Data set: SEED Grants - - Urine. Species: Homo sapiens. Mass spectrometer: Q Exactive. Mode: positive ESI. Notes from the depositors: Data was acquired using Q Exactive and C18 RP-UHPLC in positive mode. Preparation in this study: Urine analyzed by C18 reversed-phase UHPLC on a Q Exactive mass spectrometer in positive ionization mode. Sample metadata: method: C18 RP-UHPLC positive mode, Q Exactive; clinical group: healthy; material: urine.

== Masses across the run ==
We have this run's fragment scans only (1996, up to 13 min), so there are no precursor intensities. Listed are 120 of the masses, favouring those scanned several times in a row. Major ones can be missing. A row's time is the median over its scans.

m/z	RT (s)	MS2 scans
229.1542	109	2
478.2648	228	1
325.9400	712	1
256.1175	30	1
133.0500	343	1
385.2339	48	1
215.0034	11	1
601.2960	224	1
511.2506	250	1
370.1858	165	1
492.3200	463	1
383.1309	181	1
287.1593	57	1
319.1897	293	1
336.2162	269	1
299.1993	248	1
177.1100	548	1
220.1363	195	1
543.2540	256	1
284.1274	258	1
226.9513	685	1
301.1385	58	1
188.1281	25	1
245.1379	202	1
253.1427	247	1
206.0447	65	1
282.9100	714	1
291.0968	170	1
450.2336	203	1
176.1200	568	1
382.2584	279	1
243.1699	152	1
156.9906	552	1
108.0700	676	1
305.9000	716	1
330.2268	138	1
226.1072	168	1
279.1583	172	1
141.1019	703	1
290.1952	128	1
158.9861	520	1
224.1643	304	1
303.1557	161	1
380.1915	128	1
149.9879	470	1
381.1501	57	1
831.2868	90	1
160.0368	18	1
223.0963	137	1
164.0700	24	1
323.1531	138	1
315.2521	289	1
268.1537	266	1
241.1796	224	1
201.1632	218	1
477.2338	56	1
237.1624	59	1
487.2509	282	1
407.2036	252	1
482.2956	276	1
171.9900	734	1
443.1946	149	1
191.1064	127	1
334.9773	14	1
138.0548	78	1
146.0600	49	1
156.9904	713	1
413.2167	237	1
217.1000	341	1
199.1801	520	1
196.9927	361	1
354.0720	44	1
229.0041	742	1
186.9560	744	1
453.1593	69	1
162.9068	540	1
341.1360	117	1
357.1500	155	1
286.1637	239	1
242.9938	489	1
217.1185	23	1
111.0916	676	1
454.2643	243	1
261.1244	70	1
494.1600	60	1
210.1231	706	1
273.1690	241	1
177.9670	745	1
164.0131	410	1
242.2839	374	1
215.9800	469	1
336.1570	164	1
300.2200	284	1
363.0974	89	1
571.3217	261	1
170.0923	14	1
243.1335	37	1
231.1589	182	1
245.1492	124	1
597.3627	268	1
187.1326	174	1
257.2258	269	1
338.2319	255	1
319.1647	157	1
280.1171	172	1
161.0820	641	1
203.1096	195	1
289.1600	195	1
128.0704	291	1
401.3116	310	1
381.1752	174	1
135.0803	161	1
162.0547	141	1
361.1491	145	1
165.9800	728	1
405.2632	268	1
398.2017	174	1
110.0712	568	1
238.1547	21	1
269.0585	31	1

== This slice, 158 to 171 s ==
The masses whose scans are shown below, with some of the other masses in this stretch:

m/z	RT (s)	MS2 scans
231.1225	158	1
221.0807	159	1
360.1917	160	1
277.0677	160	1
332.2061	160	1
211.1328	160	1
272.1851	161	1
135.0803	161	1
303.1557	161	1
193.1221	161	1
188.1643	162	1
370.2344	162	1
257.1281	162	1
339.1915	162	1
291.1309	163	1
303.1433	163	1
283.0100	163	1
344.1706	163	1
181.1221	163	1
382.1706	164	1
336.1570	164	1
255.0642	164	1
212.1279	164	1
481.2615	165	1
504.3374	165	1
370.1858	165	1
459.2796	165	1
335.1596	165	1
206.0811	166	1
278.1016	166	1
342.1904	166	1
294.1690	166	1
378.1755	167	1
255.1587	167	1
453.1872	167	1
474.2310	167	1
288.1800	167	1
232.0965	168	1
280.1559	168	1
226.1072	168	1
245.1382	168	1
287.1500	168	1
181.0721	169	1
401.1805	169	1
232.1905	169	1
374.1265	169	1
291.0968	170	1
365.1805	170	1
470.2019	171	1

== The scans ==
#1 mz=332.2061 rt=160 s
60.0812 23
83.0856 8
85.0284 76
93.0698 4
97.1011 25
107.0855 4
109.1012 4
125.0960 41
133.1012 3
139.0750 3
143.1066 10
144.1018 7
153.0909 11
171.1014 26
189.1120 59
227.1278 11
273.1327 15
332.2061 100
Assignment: Fragments are those of a acylcarnitine. Mass fits CAR 9:1;O2, C16H29NO6, as [M+H]+.
Assigned peaks:
332.2061 C16H30NO6+ precursor
273.1327 C13H21O6+ loss of C3H9N
227.1278 C12H19O4+ loss of C4H11NO2
189.1120 C9H17O4+ loss of C7H13NO2
171.1014 C9H15O3+ loss of C7H15NO3
153.0909 C9H13O2+ loss of C7H17NO4
144.1018 C7H14NO2+ loss of C9H16O4
143.1066 C8H15O2+ loss of C8H15NO4
139.0750 C8H11O2+ loss of C8H19NO4
133.1012 C10H13+
125.0960 C8H13O+
109.1012 C8H13+
107.0855 C8H11+
97.1011 C7H13+
93.0698 C7H9+
85.0284 C4H5O2+
83.0856 C6H11+
60.0812 C3H10N+

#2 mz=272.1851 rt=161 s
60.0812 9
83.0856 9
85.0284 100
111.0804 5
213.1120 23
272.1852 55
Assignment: Fragments are those of a acylcarnitine. Mass fits CAR 7:1, C14H25NO4, as [M+H]+.
Assigned peaks:
272.1852 C14H26NO4+ precursor
213.1120 C11H17O4+ loss of C3H9N
111.0804 C7H11O+ loss of C7H15NO3
85.0284 C4H5O2+ loss of C10H21NO2
83.0856 C6H11+ loss of C8H15NO4
60.0812 C3H10N+

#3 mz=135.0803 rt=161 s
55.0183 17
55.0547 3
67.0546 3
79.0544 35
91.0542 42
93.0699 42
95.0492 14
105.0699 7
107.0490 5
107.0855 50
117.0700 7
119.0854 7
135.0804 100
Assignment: Ion formula C9H11O+; adduct and structure open. Confidence 1.00.
Assigned peaks:
135.0804 C9H11O+ precursor
117.0700 C9H9+ loss of H2O
107.0855 C8H11+ loss of CO
107.0490 C7H7O+ loss of C2H4
105.0699 C8H9+ loss of CH2O
95.0492 C6H7O+ loss of C3H4
93.0699 C7H9+ loss of C2H2O
91.0542 C7H7+ loss of C2H4O
79.0544 C6H7+ loss of C3H4O
67.0546 C5H7+ loss of C4H4O
55.0547 C4H7+ loss of C5H4O
55.0183 C3H3O+ loss of C6H8

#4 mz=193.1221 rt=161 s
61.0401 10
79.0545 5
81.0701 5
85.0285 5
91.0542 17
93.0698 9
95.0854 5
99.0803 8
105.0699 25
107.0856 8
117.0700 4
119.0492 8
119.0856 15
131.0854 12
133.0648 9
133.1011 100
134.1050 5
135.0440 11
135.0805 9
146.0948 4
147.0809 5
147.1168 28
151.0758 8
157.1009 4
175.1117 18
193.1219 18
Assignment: Ion formula C12H17O2+; adduct and structure open. Confidence 1.00.
Assigned peaks:
193.1219 C12H17O2+ precursor
175.1117 C12H15O+ loss of H2O
157.1009 C12H13+ loss of 2 H2O
151.0758 C9H11O2+ loss of C3H6
147.1168 C11H15+ loss of CH2O2
147.0809 C10H11O+ loss of C2H6O
135.0805 C9H11O+ loss of C3H6O
135.0440 C8H7O2+ loss of C4H10
133.1011 C10H13+ loss of C2H4O2
133.0648 C9H9O+ loss of C3H8O
131.0854 C10H11+ loss of C2H6O2
119.0856 C9H11+ loss of C3H6O2
119.0492 C8H7O+ loss of C4H10O
117.0700 C9H9+ loss of C3H8O2
107.0856 C8H11+ loss of C4H6O2
105.0699 C8H9+ loss of C4H8O2
99.0803 C6H11O+ loss of C6H6O
95.0854 C7H11+ loss of C5H6O2
93.0698 C7H9+ loss of C5H8O2
91.0542 C7H7+ loss of C5H10O2
85.0285 C4H5O2+ loss of C8H12
81.0701 C6H9+ loss of C6H8O2
79.0545 C6H7+ loss of C6H10O2

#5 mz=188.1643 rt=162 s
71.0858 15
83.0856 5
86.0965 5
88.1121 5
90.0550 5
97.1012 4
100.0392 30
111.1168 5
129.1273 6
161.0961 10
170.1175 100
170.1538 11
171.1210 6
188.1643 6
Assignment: C10H22NO2+; most likely C10H21NO2 as [M+H]+. No structure assigned. Much of the strong signal is not assigned to this ion.

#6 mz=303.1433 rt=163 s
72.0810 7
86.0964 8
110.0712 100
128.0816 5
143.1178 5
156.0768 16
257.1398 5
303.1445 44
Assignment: Ion formula probably C14H23O7+. The call may need more than this one scan.

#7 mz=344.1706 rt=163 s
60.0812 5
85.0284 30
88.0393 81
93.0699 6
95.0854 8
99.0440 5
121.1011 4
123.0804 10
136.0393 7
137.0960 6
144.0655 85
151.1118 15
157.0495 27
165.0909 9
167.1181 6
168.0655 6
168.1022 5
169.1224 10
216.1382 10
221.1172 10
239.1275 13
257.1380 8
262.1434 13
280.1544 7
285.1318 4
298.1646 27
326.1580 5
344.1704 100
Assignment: C16H26NO7+; most likely C16H25NO7 as [M+H]+. No structure assigned. Confidence 0.89. Likely class: Carboxylic acids and derivatives.
Assigned peaks:
344.1704 C16H26NO7+ precursor
326.1580 C16H24NO6+ loss of H2O
298.1646 C15H24NO5+ loss of CH2O2
285.1318 C14H21O6+ loss of C2H5NO
280.1544 C15H22NO4+ loss of CH2O2 + H2O
262.1434 C15H20NO3+
257.1380 C13H21O5+ loss of C3H5NO2
239.1275 C13H19O4+ loss of C3H7NO3
221.1172 C13H17O3+ loss of C3H9NO4
216.1382 C14H18NO+
169.1224 C10H17O2+ loss of C6H9NO5
168.1022 C9H14NO2+ loss of C7H12O5
168.0655 C8H10NO3+ loss of C8H16O4
165.0909 C10H13O2+ loss of C6H13NO5
157.0495 C7H9O4+ loss of C9H17NO3
151.1118 C10H15O+ loss of C6H11NO6
144.0655 C6H10NO3+
137.0960 C9H13O+
136.0393 C7H6NO2+
123.0804 C8H11O+
121.1011 C9H13+
99.0440 C5H7O2+
95.0854 C7H11+
93.0699 C7H9+
88.0393 C3H6NO2+
85.0284 C4H5O2+
60.0812 C3H10N+

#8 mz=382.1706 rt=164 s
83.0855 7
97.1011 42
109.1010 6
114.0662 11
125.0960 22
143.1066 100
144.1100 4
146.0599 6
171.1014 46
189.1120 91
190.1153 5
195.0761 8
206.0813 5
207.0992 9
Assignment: C15H28NO10+; most likely C15H24O10 as [M+NH4]+. No structure assigned. Confidence 0.97.
Assigned peaks:
206.0813 C11H12NO3+
189.1120 C9H17O4+ loss of C6H11NO6
171.1014 C9H15O3+
143.1066 C8H15O2+
125.0960 C8H13O+
109.1010 C8H13+
97.1011 C7H13+
83.0855 C6H11+

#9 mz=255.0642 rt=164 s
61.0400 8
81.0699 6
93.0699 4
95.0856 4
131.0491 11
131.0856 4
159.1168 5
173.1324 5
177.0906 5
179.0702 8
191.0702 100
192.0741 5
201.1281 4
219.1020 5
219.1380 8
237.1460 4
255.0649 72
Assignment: Ranked ion formulas (unconfirmed): C10H12ClN4O2+ 0.75; C15H11O4+ 0.15. If right, neutral C10H11ClN4O2, [M+H]+. Under C10H12ClN4O2+: fragments: 95.0856 C7H11+, 93.0699 C7H9+, 81.0699 C6H9+. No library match.

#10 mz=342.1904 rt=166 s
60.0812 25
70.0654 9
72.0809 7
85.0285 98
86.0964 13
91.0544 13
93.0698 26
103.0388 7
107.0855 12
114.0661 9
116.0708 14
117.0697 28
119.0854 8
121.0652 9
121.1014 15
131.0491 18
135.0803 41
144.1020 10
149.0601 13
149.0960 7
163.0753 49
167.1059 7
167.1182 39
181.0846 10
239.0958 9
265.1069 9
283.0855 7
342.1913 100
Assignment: CAR 10:3;O2, C17H27NO6, [M+H]+; acylcarnitine by its class-specific fragments.
Assigned peaks:
342.1913 C17H28NO6+ precursor
265.1069 C14H17O5+
167.1059 C10H15O2+ loss of C7H13NO4
163.0753 C10H11O2+ loss of C7H17NO4
149.0960 C10H13O+ loss of C7H15NO5
149.0601 C9H9O2+ loss of C8H19NO4
144.1020 C7H14NO2+ loss of C10H14O4
135.0803 C9H11O+
131.0491 C9H7O+
121.1014 C9H13+
121.0652 C8H9O+
119.0854 C9H11+
117.0697 C9H9+
116.0708 C5H10NO2+
107.0855 C8H11+
103.0388 C4H7O3+
93.0698 C7H9+
91.0544 C7H7+
86.0964 C5H12N+
85.0285 C4H5O2+
72.0809 C4H10N+
70.0654 C4H8N+
60.0812 C3H10N+

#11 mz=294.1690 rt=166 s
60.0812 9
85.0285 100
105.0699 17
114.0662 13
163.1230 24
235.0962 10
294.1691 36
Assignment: Ion formula C16H24NO4+; adduct and structure open. Confidence 1.00. Likely class: Fatty Acyls.
Assigned peaks:
294.1691 C16H24NO4+ precursor
235.0962 C13H15O4+ loss of C3H9N
105.0699 C8H9+ loss of C8H15NO4
85.0285 C4H5O2+
60.0812 C3H10N+

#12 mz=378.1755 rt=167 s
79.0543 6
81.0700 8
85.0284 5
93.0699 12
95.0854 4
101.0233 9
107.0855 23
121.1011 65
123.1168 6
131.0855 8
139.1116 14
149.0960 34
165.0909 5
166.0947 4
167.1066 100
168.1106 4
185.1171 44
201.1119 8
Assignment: C16H28NO9+; most likely C16H24O9 as [M+NH4]+. No structure assigned. Confidence 0.99.
Assigned peaks:
201.1119 C10H17O4+ loss of C6H11NO5
185.1171 C10H17O3+ loss of C6H11NO6
167.1066 C10H15O2+
165.0909 C10H13O2+
149.0960 C10H13O+
139.1116 C9H15O+
131.0855 C10H11+
123.1168 C9H15+
121.1011 C9H13+
107.0855 C8H11+
101.0233 C4H5O3+
95.0854 C7H11+
93.0699 C7H9+
85.0284 C4H5O2+
81.0700 C6H9+
79.0543 C6H7+

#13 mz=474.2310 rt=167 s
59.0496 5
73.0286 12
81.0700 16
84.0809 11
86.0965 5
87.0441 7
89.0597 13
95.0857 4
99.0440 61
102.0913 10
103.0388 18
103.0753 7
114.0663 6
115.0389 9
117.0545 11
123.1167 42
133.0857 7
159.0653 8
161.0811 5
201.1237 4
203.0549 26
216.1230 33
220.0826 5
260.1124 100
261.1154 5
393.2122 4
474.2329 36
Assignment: Low-mass fragments fit 123.1167 C9H15+, 117.0545 C5H9O3+, 115.0389 C5H7O3+, 103.0753 C5H11O2+, 103.0388 C4H7O3+, 102.0913 C5H12NO+, 99.0440 C5H7O2+, 89.0597 C4H9O2+, 87.0441 C4H7O2+, 84.0809 C5H10N+, 81.0700 C6H9+, 73.0286 C3H5O2+. Ranked ion formulas (unconfirmed): C22H36NO10+ 0.18; C20H37NNaO10+ 0.10. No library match.

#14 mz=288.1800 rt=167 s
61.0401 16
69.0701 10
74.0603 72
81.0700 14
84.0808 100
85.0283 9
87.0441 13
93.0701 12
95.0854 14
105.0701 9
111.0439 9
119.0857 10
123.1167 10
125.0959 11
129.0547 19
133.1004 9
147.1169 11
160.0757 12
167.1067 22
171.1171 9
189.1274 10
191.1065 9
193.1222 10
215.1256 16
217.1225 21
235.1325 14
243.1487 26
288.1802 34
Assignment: Ion formula probably C14H26NO5+. Confidence 0.78.
Assigned peaks:
288.1802 C14H26NO5+ precursor
235.1325 C14H19O3+ loss of 2 H2O + NH3
217.1225 C14H17O2+
193.1222 C12H17O2+
191.1065 C12H15O2+
189.1274 C13H17O+
171.1171 C13H15+
167.1067 C10H15O2+ loss of C4H11NO3
147.1169 C11H15+
133.1004 C10H13+
129.0547 C6H9O3+ loss of C8H17NO2
125.0959 C8H13O+ loss of C6H13NO4
123.1167 C9H15+ loss of C5H11NO5
119.0857 C9H11+
111.0439 C6H7O2+ loss of C8H19NO3
105.0701 C8H9+
95.0854 C7H11+ loss of C7H15NO5
93.0701 C7H9+ loss of C7H17NO5
87.0441 C4H7O2+
85.0283 C4H5O2+
84.0808 C5H10N+
81.0700 C6H9+
74.0603 C3H8NO+
69.0701 C5H9+

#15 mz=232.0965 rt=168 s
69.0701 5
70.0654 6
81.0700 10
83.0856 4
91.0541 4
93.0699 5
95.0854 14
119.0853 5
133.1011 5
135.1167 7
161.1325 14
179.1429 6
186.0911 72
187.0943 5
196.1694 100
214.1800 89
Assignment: Ion formula probably C13H14NO3+. Much of the strong signal is not assigned to this ion.

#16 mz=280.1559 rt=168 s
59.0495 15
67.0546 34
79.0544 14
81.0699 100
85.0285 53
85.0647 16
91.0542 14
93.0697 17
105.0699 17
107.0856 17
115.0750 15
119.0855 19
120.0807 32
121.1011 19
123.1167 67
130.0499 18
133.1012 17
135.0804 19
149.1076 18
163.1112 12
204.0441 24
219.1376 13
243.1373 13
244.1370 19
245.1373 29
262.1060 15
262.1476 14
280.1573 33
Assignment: Low-mass fragments fit 149.1076 C9H13N2+, 135.0804 C9H11O+, 133.1012 C10H13+, 130.0499 C5H8NO3+, 123.1167 C9H15+, 121.1011 C9H13+, 120.0807 C8H10N+, 119.0855 C9H11+, 107.0856 C8H11+, 105.0699 C8H9+, 93.0697 C7H9+, 91.0542 C7H7+, 85.0285 C4H5O2+, 81.0699 C6H9+, 79.0544 C6H7+, 67.0546 C5H7+, 59.0495 C3H7O+. No formula scored well. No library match.

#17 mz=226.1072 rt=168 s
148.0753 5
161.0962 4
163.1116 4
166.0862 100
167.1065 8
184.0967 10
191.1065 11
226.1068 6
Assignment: Ion formula C11H16NO4+; adduct and structure open. Confidence 0.99.
Assigned peaks:
226.1068 C11H16NO4+ precursor
184.0967 C9H14NO3+ loss of C2H2O
167.1065 C10H15O2+ loss of CHNO2
166.0862 C9H12NO2+ loss of C2H4O2
148.0753 C9H10NO+ loss of C2H6O3

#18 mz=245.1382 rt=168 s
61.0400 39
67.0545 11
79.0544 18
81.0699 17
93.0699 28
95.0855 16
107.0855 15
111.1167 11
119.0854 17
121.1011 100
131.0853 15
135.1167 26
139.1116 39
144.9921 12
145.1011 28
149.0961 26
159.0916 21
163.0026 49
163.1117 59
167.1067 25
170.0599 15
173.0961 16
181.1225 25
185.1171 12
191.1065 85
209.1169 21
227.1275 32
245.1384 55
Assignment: Ion formula C12H21O5+; adduct and structure open. Confidence 0.98.
Assigned peaks:
245.1384 C12H21O5+ precursor
227.1275 C12H19O4+ loss of H2O
209.1169 C12H17O3+ loss of 2 H2O
191.1065 C12H15O2+ loss of 3 H2O
185.1171 C10H17O3+ loss of C2H4O2
181.1225 C11H17O2+ loss of CH2O2 + H2O
173.0961 C12H13O+
167.1067 C10H15O2+ loss of C2H6O3
163.1117 C11H15O+
149.0961 C10H13O+
145.1011 C11H13+
139.1116 C9H15O+ loss of C3H6O4
135.1167 C10H15+ loss of C2H6O5
131.0853 C10H11+
121.1011 C9H13+ loss of C3H8O5
119.0854 C9H11+
111.1167 C8H15+ loss of C4H6O5
107.0855 C8H11+ loss of C4H10O5
95.0855 C7H11+ loss of C5H10O5
93.0699 C7H9+ loss of C5H12O5
81.0699 C6H9+ loss of C6H12O5
79.0544 C6H7+ loss of C6H14O5
67.0545 C5H7+ loss of C7H14O5

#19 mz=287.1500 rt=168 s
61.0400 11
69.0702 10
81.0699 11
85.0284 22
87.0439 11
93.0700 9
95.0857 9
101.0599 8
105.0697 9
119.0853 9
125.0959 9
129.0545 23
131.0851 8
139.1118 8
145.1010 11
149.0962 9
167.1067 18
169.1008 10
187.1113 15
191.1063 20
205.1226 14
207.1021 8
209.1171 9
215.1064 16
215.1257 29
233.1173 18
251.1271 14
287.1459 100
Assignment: Mass differences fit 3 H2O to 233.1173. Low-mass fragments fit 169.1008 C13H13+, 149.0962 C10H13O+, 145.1010 C11H13+, 139.1118 C9H15O+, 131.0851 C10H11+, 129.0545 C6H9O3+, 119.0853 C9H11+, 105.0697 C8H9+, 101.0599 C5H9O2+, 95.0857 C7H11+, 93.0700 C7H9+, 87.0439 C4H7O2+, 85.0284 C4H5O2+, 81.0699 C6H9+, 69.0702 C5H9+. No formula scored well. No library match.

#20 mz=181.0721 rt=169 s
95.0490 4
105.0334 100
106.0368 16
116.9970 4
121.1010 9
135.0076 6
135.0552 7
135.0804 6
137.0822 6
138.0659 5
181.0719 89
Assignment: Ion formula C7H9N4O2+; adduct and structure open.

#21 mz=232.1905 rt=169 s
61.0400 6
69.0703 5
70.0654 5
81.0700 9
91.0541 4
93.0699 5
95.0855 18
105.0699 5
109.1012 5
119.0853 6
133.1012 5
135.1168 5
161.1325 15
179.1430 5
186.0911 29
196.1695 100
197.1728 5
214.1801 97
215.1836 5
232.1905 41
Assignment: Ion formula C12H26NO3+; adduct and structure open. Confidence 0.99.
Assigned peaks:
232.1905 C12H26NO3+ precursor
214.1801 C12H24NO2+ loss of H2O
196.1695 C12H22NO+ loss of 2 H2O
179.1430 C12H19O+ loss of 2 H2O + NH3
161.1325 C12H17+
135.1168 C10H15+
133.1012 C10H13+
119.0853 C9H11+
109.1012 C8H13+
105.0699 C8H9+
95.0855 C7H11+
93.0699 C7H9+
91.0541 C7H7+
81.0700 C6H9+
70.0654 C4H8N+ loss of C8H18O3
69.0703 C5H9+ loss of C7H17NO3

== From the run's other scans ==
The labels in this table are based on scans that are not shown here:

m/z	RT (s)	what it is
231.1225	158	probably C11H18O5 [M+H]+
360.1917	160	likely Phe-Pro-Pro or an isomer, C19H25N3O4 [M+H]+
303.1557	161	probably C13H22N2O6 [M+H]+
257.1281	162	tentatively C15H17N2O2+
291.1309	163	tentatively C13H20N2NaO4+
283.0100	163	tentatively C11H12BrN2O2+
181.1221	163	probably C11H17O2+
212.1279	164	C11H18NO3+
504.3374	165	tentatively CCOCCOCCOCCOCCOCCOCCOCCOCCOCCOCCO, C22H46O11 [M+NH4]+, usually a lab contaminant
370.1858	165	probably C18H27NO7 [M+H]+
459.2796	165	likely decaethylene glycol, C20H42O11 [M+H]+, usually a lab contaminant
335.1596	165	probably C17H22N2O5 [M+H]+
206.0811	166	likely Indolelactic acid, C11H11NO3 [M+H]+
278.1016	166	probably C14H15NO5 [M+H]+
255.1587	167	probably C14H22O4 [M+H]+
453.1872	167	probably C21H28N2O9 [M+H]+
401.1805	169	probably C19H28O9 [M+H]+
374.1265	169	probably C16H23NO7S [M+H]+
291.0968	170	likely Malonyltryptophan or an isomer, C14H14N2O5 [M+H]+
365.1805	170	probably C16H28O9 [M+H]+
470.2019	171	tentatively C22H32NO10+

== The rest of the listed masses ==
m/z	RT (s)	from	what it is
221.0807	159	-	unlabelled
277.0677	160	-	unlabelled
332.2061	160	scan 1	CAR 9:1;O2, C16H29NO6 [M+H]+
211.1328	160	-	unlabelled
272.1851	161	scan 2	CAR 7:1, C14H25NO4 [M+H]+
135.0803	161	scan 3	C9H11O+
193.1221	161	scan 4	C12H17O2+
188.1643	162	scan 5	probably C10H21NO2 [M+H]+ (the spectrum may be mixed)
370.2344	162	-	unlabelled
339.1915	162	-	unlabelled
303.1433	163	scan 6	tentatively C14H23O7+
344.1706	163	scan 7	probably C16H25NO7 [M+H]+
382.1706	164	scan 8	probably C15H24O10 [M+NH4]+
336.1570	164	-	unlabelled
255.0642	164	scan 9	unlabelled
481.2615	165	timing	probably [M+Na]+ of the molecule that gives 459.2796 (likely decaethylene glycol), usually a lab contaminant
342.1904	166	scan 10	CAR 10:3;O2, C17H27NO6 [M+H]+
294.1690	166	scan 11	C16H24NO4+
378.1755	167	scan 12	probably C16H24O9 [M+NH4]+
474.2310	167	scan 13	unlabelled
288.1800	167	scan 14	tentatively C14H26NO5+
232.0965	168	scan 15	tentatively C13H14NO3+ (the spectrum may be mixed)
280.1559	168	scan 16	unlabelled
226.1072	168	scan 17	C11H16NO4+
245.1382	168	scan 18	C12H21O5+
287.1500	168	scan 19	unlabelled
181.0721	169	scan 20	probably C7H9N4O2+
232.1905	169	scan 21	C12H26NO3+

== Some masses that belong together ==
- At 165 s, 2 masses probably come from one molecule, likely decaethylene glycol (C20H42O11), usually a lab contaminant: 459.2796 [M+H]+ and 481.2615 [M+Na]+.